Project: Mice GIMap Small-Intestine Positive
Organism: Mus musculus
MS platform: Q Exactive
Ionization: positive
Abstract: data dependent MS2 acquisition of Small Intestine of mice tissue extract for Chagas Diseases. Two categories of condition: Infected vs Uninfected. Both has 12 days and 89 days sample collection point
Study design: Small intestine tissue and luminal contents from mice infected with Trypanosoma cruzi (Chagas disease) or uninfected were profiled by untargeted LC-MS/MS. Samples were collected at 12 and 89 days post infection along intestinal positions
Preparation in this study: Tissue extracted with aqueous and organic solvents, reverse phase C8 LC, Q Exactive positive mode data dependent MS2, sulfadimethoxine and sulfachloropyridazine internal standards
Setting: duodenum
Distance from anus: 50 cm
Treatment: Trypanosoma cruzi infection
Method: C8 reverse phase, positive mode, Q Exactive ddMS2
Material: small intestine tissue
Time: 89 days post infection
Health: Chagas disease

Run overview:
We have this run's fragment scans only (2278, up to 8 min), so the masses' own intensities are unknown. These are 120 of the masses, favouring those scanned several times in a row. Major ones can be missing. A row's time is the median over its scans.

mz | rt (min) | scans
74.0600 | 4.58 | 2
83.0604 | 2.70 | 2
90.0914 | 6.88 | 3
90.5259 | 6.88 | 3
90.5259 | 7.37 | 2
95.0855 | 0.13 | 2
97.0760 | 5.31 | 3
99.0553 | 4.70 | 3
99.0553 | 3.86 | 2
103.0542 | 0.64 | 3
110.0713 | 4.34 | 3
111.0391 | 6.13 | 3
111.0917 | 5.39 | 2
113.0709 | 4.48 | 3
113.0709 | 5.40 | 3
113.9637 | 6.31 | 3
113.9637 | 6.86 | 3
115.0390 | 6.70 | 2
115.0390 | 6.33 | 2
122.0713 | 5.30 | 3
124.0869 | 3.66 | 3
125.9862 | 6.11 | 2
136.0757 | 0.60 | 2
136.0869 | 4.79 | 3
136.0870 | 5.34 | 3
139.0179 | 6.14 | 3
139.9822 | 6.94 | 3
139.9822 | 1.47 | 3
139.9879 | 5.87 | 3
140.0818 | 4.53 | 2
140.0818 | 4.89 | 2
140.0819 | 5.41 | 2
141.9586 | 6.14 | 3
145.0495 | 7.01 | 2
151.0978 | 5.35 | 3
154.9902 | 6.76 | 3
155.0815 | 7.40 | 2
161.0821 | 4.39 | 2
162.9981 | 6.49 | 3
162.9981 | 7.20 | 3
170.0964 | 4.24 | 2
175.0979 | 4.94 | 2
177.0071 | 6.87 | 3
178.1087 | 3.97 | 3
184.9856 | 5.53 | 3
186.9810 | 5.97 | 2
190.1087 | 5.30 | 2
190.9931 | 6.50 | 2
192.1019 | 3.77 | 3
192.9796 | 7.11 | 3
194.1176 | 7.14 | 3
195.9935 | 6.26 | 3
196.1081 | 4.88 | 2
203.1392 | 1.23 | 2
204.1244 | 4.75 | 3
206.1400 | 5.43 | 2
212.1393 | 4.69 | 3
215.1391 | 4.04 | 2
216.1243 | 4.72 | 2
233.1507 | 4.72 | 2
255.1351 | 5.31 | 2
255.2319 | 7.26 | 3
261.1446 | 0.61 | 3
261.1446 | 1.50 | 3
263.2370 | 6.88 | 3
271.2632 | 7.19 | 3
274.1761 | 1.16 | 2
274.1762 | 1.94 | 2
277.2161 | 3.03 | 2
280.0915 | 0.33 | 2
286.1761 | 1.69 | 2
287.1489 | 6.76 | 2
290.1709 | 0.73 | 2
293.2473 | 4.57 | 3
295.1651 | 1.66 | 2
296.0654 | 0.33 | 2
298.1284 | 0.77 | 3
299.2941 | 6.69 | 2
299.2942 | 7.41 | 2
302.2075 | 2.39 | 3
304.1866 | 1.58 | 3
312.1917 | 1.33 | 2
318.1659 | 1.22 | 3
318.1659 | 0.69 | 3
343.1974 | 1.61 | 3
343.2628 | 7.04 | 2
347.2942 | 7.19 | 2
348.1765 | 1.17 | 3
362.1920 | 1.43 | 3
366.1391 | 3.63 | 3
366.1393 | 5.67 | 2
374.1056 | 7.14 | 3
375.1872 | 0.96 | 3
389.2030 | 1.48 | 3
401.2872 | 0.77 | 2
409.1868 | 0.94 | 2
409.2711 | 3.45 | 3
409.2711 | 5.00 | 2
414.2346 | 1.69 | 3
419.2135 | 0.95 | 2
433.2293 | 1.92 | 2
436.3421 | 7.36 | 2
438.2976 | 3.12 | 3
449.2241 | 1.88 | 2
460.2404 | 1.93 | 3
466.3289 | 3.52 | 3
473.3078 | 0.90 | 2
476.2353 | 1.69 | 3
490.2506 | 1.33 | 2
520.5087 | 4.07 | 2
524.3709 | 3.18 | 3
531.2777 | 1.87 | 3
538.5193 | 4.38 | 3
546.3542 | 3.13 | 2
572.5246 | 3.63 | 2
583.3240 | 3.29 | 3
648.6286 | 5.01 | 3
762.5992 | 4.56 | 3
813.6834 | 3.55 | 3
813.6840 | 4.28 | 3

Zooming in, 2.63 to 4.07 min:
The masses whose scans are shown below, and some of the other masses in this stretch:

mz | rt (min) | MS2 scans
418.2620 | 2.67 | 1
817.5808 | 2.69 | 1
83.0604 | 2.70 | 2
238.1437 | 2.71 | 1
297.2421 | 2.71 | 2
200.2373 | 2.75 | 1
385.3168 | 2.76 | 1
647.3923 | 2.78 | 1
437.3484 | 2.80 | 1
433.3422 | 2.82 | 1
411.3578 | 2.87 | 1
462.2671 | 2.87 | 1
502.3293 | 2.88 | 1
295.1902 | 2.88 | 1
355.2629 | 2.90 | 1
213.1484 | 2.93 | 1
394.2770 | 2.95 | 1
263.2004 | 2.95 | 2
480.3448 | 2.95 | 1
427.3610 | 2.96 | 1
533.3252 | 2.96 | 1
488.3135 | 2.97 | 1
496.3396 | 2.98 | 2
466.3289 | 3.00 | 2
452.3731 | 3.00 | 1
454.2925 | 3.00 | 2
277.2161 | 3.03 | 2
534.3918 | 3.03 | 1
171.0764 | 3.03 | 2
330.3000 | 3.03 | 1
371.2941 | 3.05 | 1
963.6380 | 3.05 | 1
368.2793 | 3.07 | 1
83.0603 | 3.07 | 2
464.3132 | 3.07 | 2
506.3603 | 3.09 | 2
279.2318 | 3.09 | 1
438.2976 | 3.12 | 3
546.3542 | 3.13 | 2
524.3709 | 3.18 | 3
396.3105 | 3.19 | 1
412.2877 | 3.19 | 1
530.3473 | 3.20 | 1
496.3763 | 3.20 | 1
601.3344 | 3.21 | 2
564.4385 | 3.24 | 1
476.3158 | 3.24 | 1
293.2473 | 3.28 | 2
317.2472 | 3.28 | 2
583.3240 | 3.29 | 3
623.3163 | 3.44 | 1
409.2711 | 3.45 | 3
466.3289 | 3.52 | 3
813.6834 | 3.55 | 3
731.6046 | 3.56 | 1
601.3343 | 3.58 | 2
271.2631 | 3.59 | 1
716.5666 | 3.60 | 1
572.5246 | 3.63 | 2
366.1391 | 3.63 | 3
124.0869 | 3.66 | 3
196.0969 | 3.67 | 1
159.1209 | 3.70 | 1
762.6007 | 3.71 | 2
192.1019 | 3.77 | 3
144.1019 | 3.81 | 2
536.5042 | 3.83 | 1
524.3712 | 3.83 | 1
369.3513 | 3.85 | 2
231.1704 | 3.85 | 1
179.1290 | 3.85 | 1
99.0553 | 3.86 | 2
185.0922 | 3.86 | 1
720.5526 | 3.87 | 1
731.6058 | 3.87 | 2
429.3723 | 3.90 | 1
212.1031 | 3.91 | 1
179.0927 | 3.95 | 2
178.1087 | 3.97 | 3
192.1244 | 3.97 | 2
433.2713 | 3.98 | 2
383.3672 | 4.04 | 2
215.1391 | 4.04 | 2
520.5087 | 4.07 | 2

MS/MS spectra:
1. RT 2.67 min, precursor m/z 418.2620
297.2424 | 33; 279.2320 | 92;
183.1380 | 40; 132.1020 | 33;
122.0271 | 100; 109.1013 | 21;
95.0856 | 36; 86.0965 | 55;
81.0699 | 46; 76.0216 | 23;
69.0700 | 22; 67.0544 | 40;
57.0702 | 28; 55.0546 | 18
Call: Likely formula C21H39NO5S ([M+H]+, ion C21H40NO5S+). Estimated probability 0.89.
Peak formulas, by exact mass:
55.0546: C4H7+
57.0702: C4H9+
67.0544: C5H7+
69.0700: C5H9+
76.0216: C2H6NS+
81.0699: C6H9+
86.0965: C5H12N+
95.0856: C7H11+
109.1013: C8H13+
122.0271: C3H8NO2S+
132.1020: C6H14NO2+
183.1380: C11H19O2+
279.2320: C18H31O2+
297.2424: C18H33O3+

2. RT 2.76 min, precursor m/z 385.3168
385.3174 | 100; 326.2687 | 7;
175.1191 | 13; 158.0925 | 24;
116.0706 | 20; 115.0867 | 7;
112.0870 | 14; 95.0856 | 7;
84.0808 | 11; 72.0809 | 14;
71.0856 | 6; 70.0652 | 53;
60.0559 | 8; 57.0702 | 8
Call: C14:0 N-Acyl Arginine, C20H40N4O3, [M+H]+, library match (level 2). SMILES O=C(CCCCCCCCCCCCC)NC(CCCN=C(N)N)C(=O)O The spectrum does not place double bonds or branches.
Peak formulas, by exact mass:
57.0702: C4H9+
70.0652: C4H8N+
71.0856: C5H11+
72.0809: C4H10N+
95.0856: C7H11+
112.0870: C5H10N3+
115.0867: C5H11N2O+
116.0706: C5H10NO2+
158.0925: C6H12N3O2+
175.1191: C6H15N4O2+
326.2687: C19H36NO3+ loss of CH5N3
385.3174: C20H41N4O3+ (precursor)

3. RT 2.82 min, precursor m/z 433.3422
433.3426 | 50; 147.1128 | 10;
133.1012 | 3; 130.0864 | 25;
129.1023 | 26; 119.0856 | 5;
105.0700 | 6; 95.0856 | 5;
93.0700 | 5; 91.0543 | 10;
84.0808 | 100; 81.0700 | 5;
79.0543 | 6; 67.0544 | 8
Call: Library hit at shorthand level: FA 20:4 amide of lysine | C26H44N2O3 | [M+H]+. Double-bond position and branching are not determined.
Peak formulas, by exact mass:
67.0544: C5H7+
79.0543: C6H7+
81.0700: C6H9+
84.0808: C5H10N+
91.0543: C7H7+
93.0700: C7H9+
95.0856: C7H11+
105.0700: C8H9+
119.0856: C9H11+
129.1023: C6H13N2O+
130.0864: C6H12NO2+
133.1012: C10H13+
147.1128: C6H15N2O2+
433.3426: C26H45N2O3+ (precursor)

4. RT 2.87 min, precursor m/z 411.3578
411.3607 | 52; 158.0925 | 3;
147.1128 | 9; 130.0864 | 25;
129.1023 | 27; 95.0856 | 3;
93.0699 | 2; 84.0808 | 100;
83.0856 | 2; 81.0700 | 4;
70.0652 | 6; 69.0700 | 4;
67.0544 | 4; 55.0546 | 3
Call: C24H46N2O3, seen as [M+H]+: FA 18:1 amide of lysine.
Peak formulas, by exact mass:
55.0546: C4H7+
67.0544: C5H7+
69.0700: C5H9+
81.0700: C6H9+
83.0856: C6H11+
84.0808: C5H10N+
93.0699: C7H9+
95.0856: C7H11+
129.1023: C6H13N2O+
130.0864: C6H12NO2+
147.1128: C6H15N2O2+
411.3607: C24H47N2O3+ (precursor)

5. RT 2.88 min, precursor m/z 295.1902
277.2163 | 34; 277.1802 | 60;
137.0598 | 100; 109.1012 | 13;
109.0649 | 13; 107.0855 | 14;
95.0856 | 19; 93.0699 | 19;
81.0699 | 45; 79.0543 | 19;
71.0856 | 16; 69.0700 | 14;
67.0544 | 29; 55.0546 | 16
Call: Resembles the [M+H-2H2O]+ spectrum of FA 18:2;O3 (m/z 293.2111); the precursor differs by +O -CH2. Ion formula C17H27O4+. Treat the relationship as a lead only.
Peak formulas, by exact mass:
55.0546: C4H7+
67.0544: C5H7+
69.0700: C5H9+
79.0543: C6H7+
81.0699: C6H9+
93.0699: C7H9+
95.0856: C7H11+
107.0855: C8H11+
109.0649: C7H9O+
109.1012: C8H13+
137.0598: C8H9O2+
277.1802: C17H25O3+ loss of H2O

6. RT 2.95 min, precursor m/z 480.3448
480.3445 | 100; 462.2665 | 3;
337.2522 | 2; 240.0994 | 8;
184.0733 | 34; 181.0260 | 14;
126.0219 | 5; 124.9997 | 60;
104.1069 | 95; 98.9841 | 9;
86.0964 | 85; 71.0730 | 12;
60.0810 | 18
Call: The ion is C24H51NO6P+. Estimated probability 1.00.
Peak formulas, by exact mass:
60.0810: C3H10N+
86.0964: C5H12N+
98.9841: H4O4P+
104.1069: C5H14NO+
124.9997: C2H6O4P+
181.0260: C5H10O5P+
184.0733: C5H15NO4P+
240.0994: C8H19NO5P+
480.3445: C24H51NO6P+ (precursor)

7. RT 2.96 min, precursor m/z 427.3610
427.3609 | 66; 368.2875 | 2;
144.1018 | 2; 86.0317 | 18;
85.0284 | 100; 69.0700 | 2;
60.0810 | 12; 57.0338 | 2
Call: The ion is C25H48NO4+. What was isolated is the M+1 isotope of that ion. Estimated probability 0.96.

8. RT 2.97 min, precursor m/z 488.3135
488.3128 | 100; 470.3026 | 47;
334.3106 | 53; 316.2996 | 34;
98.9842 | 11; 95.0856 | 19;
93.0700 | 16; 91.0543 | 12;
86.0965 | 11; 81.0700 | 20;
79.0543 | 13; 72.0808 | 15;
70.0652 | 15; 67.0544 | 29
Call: Likely formula C25H46NO6P ([M+H]+, ion C25H47NO6P+). Estimated probability 0.85.
Structure candidates for C25H46NO6P [M+H]+, most likely first:
0.14 CCCCCC=CCC=CCC=CCC=CCCCCNCCOP(=O)(O)OCC(O)CO (in silico)
0.06 CCCCCC=CCC=CCCCCCCCCC#COCC(O)COP(=O)(O)OCCN
0.80 other
Peak formulas, by exact mass:
67.0544: C5H7+
70.0652: C4H8N+
72.0808: C4H10N+
79.0543: C6H7+
81.0700: C6H9+
86.0965: C5H12N+
91.0543: C7H7+
93.0700: C7H9+
95.0856: C7H11+
98.9842: H4O4P+
316.2996: C22H38N+
334.3106: C22H40NO+
470.3026: C25H45NO5P+ loss of H2O
488.3128: C25H47NO6P+ (precursor)

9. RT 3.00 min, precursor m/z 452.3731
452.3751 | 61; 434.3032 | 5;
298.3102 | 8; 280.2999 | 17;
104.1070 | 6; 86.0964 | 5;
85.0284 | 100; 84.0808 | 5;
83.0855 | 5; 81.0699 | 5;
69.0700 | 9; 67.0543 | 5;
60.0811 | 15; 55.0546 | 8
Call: The ion is C27H50NO4+. Estimated probability 1.00.
Peak formulas, by exact mass:
55.0546: C4H7+
60.0811: C3H10N+
67.0543: C5H7+
69.0700: C5H9+
81.0699: C6H9+
83.0855: C6H11+
84.0808: C5H10N+
85.0284: C4H5O2+
86.0964: C5H12N+
104.1070: C5H14NO+
280.2999: C19H38N+
298.3102: C19H40NO+
452.3751: C27H50NO4+ (precursor)

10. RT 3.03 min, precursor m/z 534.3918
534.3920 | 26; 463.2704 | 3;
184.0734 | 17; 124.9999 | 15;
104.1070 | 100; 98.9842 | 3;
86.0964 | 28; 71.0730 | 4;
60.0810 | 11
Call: The ion is C28H57NO6P+. Estimated probability 0.99.
Peak formulas, by exact mass:
60.0810: C3H10N+
86.0964: C5H12N+
104.1070: C5H14NO+
124.9999: C2H6O4P+
184.0734: C5H15NO4P+
534.3920: C28H57NO6P+ (precursor)

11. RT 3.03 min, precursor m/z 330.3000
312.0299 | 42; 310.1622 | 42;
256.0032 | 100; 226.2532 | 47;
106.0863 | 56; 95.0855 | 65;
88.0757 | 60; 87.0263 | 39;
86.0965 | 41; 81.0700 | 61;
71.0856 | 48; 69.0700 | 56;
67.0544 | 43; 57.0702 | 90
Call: The ion is C19H40NO3+. Estimated probability 0.94.
Peak formulas, by exact mass:
57.0702: C4H9+
67.0544: C5H7+
69.0700: C5H9+
71.0856: C5H11+
81.0700: C6H9+
95.0855: C7H11+
226.2532: C15H32N+

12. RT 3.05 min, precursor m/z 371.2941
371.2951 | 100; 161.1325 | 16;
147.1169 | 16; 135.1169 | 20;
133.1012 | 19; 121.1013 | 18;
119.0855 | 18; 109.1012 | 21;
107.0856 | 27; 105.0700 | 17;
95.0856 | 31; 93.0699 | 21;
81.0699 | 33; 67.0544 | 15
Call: The ion is C25H39O2+. Estimated probability 1.00. Likely class: Steroids and steroid derivatives.
Peak formulas, by exact mass:
67.0544: C5H7+
81.0699: C6H9+
93.0699: C7H9+
95.0856: C7H11+
105.0700: C8H9+
107.0856: C8H11+
109.1012: C8H13+
119.0855: C9H11+
121.1013: C9H13+
133.1012: C10H13+
135.1169: C10H15+
147.1169: C11H15+
161.1325: C12H17+
371.2951: C25H39O2+ (precursor)

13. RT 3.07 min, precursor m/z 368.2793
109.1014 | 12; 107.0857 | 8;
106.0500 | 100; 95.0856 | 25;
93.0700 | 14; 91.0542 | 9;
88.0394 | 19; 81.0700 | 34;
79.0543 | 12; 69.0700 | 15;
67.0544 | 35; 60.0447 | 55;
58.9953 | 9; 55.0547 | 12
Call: The ion is C21H38NO4+. Estimated probability 1.00.
Peak formulas, by exact mass:
55.0547: C4H7+
60.0447: C2H6NO+
67.0544: C5H7+
69.0700: C5H9+
79.0543: C6H7+
81.0700: C6H9+
88.0394: C3H6NO2+
91.0542: C7H7+
93.0700: C7H9+
95.0856: C7H11+
106.0500: C3H8NO3+
107.0857: C8H11+
109.1014: C8H13+

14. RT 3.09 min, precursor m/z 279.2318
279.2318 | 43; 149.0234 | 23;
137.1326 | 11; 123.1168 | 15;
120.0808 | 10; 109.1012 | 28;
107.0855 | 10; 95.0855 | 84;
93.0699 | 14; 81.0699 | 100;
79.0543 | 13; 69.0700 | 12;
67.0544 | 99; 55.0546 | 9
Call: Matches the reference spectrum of FA 18:3: C18H30O2, ion [M+H]+.
Peak formulas, by exact mass:
55.0546: C4H7+
67.0544: C5H7+
69.0700: C5H9+
79.0543: C6H7+
81.0699: C6H9+
93.0699: C7H9+
95.0855: C7H11+
107.0855: C8H11+
109.1012: C8H13+
123.1168: C9H15+
137.1326: C10H17+
279.2318: C18H31O2+ (precursor)

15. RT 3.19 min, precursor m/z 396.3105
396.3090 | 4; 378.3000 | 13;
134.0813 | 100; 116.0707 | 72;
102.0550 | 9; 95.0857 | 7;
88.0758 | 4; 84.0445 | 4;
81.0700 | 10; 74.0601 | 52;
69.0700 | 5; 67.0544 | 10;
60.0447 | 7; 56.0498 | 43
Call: The ion is C23H42NO4+. Estimated probability 1.00. Likely class: Carboxylic acids and derivatives.
Peak formulas, by exact mass:
56.0498: C3H6N+
60.0447: C2H6NO+
67.0544: C5H7+
69.0700: C5H9+
74.0601: C3H8NO+
81.0700: C6H9+
84.0445: C4H6NO+
95.0857: C7H11+
102.0550: C4H8NO2+
116.0707: C5H10NO2+
134.0813: C5H12NO3+
378.3000: C23H40NO3+ loss of H2O
396.3090: C23H42NO4+ (precursor)

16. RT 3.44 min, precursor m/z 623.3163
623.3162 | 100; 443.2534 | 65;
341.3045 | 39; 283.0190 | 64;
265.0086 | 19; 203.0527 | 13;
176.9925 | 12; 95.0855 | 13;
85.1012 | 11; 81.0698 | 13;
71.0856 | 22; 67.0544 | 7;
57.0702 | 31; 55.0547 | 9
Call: Likely the lipid LPI 18:0 (C27H53O12P, [M+Na]+). Estimated probability 0.77.
Peak formulas, by exact mass:
55.0547: C4H7+
57.0702: C4H9+
67.0544: C5H7+
71.0856: C5H11+
81.0698: C6H9+
85.1012: C6H13+
95.0855: C7H11+
176.9925: C3H7NaO5P+
203.0527: C6H12NaO6+
265.0086: C6H11NaO8P+
283.0190: C6H13NaO9P+
341.3045: C21H41O3+
443.2534: C21H41NaO6P+
623.3162: C27H53NaO12P+ (precursor)

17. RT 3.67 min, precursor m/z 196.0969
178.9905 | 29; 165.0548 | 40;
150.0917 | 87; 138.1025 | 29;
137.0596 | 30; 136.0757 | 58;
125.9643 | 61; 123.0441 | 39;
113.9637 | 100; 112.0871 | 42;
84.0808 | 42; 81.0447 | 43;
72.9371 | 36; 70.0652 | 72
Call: Tentative composition C10H14NO3+.

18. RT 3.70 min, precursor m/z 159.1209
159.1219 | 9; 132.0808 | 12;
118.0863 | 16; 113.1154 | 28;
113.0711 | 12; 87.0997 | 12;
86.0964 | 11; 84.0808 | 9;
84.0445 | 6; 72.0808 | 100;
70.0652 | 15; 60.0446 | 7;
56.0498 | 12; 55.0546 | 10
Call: Tentative composition C8H16NO2+. What was isolated is the M+1 isotope of that ion. Estimated probability 0.52.

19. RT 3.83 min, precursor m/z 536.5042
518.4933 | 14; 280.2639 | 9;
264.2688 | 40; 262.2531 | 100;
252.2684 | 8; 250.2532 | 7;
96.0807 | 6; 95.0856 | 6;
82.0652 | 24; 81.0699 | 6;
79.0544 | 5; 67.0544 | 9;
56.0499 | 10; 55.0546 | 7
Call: [M+H]+ of Cer 34:2;O2, C34H65NO3 (rule-based lipid annotation).
Peak formulas, by exact mass:
55.0546: C4H7+
56.0499: C3H6N+
67.0544: C5H7+
79.0544: C6H7+
81.0699: C6H9+
82.0652: C5H8N+
95.0856: C7H11+
96.0807: C6H10N+
250.2532: C17H32N+
252.2684: C17H34N+
262.2531: C18H32N+
264.2688: C18H34N+
280.2639: C18H34NO+
518.4933: C34H64NO2+ loss of H2O

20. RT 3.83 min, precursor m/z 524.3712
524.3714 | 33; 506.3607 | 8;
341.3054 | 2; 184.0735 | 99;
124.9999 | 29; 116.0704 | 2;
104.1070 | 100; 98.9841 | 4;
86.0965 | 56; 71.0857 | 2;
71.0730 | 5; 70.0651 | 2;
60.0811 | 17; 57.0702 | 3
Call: Fragments are those of a lysophosphatidylcholine. Mass fits LPC 18:0, C26H54NO7P, as [M+H]+.
Peak formulas, by exact mass:
60.0811: C3H10N+
86.0965: C5H12N+
104.1070: C5H14NO+
124.9999: C2H6O4P+
184.0735: C5H15NO4P+
506.3607: C26H53NO6P+ loss of H2O
524.3714: C26H55NO7P+ (precursor)

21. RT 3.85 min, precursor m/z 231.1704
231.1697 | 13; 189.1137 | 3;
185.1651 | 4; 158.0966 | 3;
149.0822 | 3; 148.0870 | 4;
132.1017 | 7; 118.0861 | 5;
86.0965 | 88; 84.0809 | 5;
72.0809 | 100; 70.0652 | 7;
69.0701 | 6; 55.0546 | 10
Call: Likely formula C11H22N2O3 ([M+H]+, ion C11H23N2O3+). Estimated probability 0.95.
Structure candidates for C11H22N2O3 [M+H]+, most likely first:
0.08 Valylleucine, CC(C)CC(NC(=O)C(N)C(C)C)C(=O)O
0.05 ValylIsoleucine, CCC(C)C(NC(=O)C(N)C(C)C)C(=O)O
0.87 other
Peak formulas, by exact mass:
55.0546: C4H7+
69.0701: C5H9+
70.0652: C4H8N+
72.0809: C4H10N+
84.0809: C5H10N+
86.0965: C5H12N+
118.0861: C5H12NO2+
132.1017: C6H14NO2+ loss of C5H9NO
231.1697: C11H23N2O3+ (precursor)

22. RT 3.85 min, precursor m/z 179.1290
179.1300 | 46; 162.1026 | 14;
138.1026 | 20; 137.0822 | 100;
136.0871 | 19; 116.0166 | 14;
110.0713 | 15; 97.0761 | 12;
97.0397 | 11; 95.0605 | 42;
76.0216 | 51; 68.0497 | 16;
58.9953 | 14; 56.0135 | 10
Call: The ion is C9H15N4+. Estimated probability 1.00.
Peak formulas, by exact mass:
68.0497: C4H6N+
95.0605: C5H7N2+ loss of C4H8N2
97.0761: C5H9N2+ loss of C4H6N2
110.0713: C5H8N3+ loss of C4H7N
136.0871: C7H10N3+ loss of C2H5N
137.0822: C6H9N4+ loss of C3H6
138.1026: C7H12N3+ loss of C2H3N
162.1026: C9H12N3+ loss of NH3
179.1300: C9H15N4+ (precursor)

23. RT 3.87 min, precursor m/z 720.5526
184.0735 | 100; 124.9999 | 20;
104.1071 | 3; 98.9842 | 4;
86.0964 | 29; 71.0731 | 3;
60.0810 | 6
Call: phosphatidylcholine; PC 31:0; C39H78NO8P; [M+H]+.
Peak formulas, by exact mass:
60.0810: C3H10N+
86.0964: C5H12N+
124.9999: C2H6O4P+
184.0735: C5H15NO4P+

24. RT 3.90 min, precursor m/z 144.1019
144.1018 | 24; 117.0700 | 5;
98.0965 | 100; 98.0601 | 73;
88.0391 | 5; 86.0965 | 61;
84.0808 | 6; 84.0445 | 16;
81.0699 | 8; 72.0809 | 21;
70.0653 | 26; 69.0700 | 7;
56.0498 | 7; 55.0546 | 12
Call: The ion is C7H14NO2+. Estimated probability 1.00.
Peak formulas, by exact mass:
55.0546: C4H7+ loss of C3H7NO2
56.0498: C3H6N+ loss of C4H8O2
69.0700: C5H9+ loss of C2H5NO2
70.0653: C4H8N+ loss of C3H6O2
72.0809: C4H10N+ loss of C3H4O2
81.0699: C6H9+ loss of CH5NO2
84.0445: C4H6NO+ loss of C3H8O
84.0808: C5H10N+ loss of C2H4O2
86.0965: C5H12N+ loss of C2H2O2
88.0391: C3H6NO2+ loss of C4H8
98.0601: C5H8NO+ loss of C2H6O
98.0965: C6H12N+ loss of CH2O2
144.1018: C7H14NO2+ (precursor)

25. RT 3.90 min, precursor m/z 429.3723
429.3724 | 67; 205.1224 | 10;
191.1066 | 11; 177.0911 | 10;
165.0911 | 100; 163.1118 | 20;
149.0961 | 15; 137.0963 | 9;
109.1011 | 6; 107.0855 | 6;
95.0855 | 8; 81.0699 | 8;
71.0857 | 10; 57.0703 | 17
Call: The ion is C29H49O2+. Estimated probability 0.99. Likely class: Prenol lipids.
Peak formulas, by exact mass:
57.0703: C4H9+
71.0857: C5H11+
81.0699: C6H9+
95.0855: C7H11+
107.0855: C8H11+
109.1011: C8H13+
137.0963: C9H13O+
149.0961: C10H13O+
163.1118: C11H15O+
165.0911: C10H13O2+
177.0911: C11H13O2+
191.1066: C12H15O2+
205.1224: C13H17O2+
429.3724: C29H49O2+ (precursor)

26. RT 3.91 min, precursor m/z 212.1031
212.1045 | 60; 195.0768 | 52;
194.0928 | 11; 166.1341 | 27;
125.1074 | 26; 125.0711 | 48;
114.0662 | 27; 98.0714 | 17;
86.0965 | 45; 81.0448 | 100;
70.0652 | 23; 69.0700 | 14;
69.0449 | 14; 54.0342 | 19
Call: The ion is C9H14N3O3+. Estimated probability 0.98.
Peak formulas, by exact mass:
54.0342: C3H4N+
69.0449: C3H5N2+
69.0700: C5H9+
70.0652: C4H8N+
81.0448: C4H5N2+
86.0965: C5H12N+
98.0714: C4H8N3+
114.0662: C4H8N3O+ loss of C5H6O2
125.0711: C6H9N2O+ loss of C3H5NO2
125.1074: C7H13N2+ loss of C2HNO3
194.0928: C9H12N3O2+ loss of H2O
195.0768: C9H11N2O3+ loss of NH3
212.1045: C9H14N3O3+ (precursor)

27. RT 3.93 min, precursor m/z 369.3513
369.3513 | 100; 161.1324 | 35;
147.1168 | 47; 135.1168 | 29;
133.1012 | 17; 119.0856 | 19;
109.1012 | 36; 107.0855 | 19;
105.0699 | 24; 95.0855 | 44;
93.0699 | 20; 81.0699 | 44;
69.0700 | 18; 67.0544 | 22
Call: The ion is C27H45+. Estimated probability 1.00.
Peak formulas, by exact mass:
67.0544: C5H7+
69.0700: C5H9+
81.0699: C6H9+
93.0699: C7H9+
95.0855: C7H11+
105.0699: C8H9+
107.0855: C8H11+
109.1012: C8H13+
119.0856: C9H11+
133.1012: C10H13+
135.1168: C10H15+
147.1168: C11H15+
161.1324: C12H17+
369.3513: C27H45+ (precursor)

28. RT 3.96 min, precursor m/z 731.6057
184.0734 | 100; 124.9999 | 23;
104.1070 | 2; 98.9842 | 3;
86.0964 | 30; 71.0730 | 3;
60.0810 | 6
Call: Level 3: SM 36:1;O2 | C41H83N2O6P | [M+H]+. Sum composition; the individual chains are not resolved.
Peak formulas, by exact mass:
60.0810: C3H10N+
86.0964: C5H12N+
124.9999: C2H6O4P+
184.0734: C5H15NO4P+

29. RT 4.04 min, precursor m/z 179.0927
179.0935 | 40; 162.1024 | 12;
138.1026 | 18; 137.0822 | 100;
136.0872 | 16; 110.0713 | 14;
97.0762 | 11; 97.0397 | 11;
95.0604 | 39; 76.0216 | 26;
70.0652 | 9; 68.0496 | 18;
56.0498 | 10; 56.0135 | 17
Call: The ion is C8H11N4O+. Estimated probability 0.95.
Peak formulas, by exact mass:
56.0135: C2H2NO+
56.0498: C3H6N+
68.0496: C4H6N+
70.0652: C4H8N+
95.0604: C5H7N2+ loss of C3H4N2O
97.0397: C4H5N2O+ loss of C4H6N2
97.0762: C5H9N2+ loss of C3H2N2O
110.0713: C5H8N3+ loss of C3H3NO
136.0872: C7H10N3+ loss of HNCO
137.0822: C6H9N4+ loss of C2H2O
179.0935: C8H11N4O+ (precursor)

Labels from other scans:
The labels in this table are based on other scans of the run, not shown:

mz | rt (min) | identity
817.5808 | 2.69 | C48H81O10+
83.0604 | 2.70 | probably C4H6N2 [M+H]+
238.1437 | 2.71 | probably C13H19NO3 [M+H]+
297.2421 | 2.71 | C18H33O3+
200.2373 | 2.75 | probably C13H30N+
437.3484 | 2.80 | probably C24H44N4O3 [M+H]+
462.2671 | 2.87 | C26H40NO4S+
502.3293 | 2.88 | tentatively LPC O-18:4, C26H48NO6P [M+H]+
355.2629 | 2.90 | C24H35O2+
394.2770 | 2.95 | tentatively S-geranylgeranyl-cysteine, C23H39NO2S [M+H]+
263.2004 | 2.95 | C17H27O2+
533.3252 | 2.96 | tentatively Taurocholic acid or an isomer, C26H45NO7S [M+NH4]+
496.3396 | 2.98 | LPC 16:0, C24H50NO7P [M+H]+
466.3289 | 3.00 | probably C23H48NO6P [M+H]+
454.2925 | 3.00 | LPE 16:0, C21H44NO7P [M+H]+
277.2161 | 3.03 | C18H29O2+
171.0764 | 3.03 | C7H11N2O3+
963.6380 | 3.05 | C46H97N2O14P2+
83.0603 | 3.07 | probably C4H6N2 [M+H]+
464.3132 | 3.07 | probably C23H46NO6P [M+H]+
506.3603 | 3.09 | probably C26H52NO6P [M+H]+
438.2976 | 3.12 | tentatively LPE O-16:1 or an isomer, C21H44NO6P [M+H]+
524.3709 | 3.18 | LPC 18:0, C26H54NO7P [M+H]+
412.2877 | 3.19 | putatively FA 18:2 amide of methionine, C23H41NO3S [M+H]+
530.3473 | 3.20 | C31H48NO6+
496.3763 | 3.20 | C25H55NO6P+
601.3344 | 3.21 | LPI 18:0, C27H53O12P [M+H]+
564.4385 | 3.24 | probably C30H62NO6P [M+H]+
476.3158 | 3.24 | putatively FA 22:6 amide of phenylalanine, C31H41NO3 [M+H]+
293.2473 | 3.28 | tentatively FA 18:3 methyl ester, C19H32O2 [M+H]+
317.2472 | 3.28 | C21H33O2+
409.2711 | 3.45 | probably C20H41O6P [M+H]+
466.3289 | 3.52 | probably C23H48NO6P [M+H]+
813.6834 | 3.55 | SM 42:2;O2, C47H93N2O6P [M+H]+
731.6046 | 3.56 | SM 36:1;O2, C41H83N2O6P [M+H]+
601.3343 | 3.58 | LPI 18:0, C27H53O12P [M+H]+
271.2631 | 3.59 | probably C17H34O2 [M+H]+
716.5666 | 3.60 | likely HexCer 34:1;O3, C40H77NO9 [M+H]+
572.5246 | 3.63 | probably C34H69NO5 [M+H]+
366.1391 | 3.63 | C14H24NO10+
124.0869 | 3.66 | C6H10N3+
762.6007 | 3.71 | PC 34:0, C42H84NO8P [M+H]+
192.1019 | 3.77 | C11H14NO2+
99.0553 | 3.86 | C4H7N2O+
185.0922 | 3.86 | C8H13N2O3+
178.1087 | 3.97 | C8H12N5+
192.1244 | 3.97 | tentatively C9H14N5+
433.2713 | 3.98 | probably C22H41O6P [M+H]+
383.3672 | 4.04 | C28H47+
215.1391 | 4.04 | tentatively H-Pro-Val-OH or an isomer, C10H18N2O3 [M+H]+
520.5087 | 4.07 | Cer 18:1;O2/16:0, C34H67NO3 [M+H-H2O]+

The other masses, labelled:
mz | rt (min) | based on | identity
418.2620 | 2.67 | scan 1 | probably C21H39NO5S [M+H]+
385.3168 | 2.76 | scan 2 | putatively C14:0 N-Acyl Arginine or an isomer, C20H40N4O3 [M+H]+
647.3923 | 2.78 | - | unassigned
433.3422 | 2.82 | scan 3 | putatively FA 20:4 amide of lysine, C26H44N2O3 [M+H]+
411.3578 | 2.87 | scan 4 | putatively FA 18:1 amide of lysine, C24H46N2O3 [M+H]+
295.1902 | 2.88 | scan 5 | C17H27O4+
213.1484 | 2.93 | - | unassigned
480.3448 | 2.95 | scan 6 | C24H51NO6P+
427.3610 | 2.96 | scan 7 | perhaps an isotope peak of C25H48NO4+
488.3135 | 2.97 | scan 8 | probably C25H46NO6P [M+H]+
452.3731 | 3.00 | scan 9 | C27H50NO4+
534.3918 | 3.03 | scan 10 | C28H57NO6P+
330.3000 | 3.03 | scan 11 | C19H40NO3+
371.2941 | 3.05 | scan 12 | C25H39O2+
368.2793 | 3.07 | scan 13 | C21H38NO4+
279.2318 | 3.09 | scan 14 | putatively FA 18:3, C18H30O2 [M+H]+
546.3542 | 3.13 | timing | probably [M+Na]+ of the molecule that gives 524.3709 (LPC 18:0)
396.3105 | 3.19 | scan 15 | C23H42NO4+
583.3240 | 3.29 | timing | probably [M+H-H2O]+ of the molecule that gives 601.3344 (LPI 18:0)
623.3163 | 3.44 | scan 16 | likely LPI 18:0, C27H53O12P [M+Na]+
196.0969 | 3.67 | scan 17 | tentatively C10H14NO3+
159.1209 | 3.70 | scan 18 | perhaps an isotope peak of C8H16NO2+
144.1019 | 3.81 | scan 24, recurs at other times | C7H14NO2+ (perhaps background, or a peak's tail)
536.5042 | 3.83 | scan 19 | Cer 34:2;O2, C34H65NO3 [M+H]+
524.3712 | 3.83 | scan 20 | LPC 18:0, C26H54NO7P [M+H]+
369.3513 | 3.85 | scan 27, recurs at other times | C27H45+ (perhaps background, or a peak's tail)
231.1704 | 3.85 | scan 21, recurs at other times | probably C11H22N2O3 [M+H]+ (perhaps background, or a peak's tail)
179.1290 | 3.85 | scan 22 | C9H15N4+
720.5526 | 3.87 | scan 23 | PC 31:0, C39H78NO8P [M+H]+
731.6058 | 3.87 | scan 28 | SM 36:1;O2, C41H83N2O6P [M+H]+
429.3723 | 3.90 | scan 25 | C29H49O2+
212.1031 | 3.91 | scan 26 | C9H14N3O3+
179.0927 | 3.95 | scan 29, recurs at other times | C8H11N4O+ (perhaps background, or a peak's tail)

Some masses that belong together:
- At 3.18 min, 2 masses probably come from one molecule, LPC 18:0 (C26H54NO7P): 524.3709 [M+H]+ and 546.3542 [M+Na]+.
- At 3.21 min, 2 masses probably come from one molecule, LPI 18:0 (C27H53O12P): 601.3344 [M+H]+ and 583.3240 [M+H-H2O]+.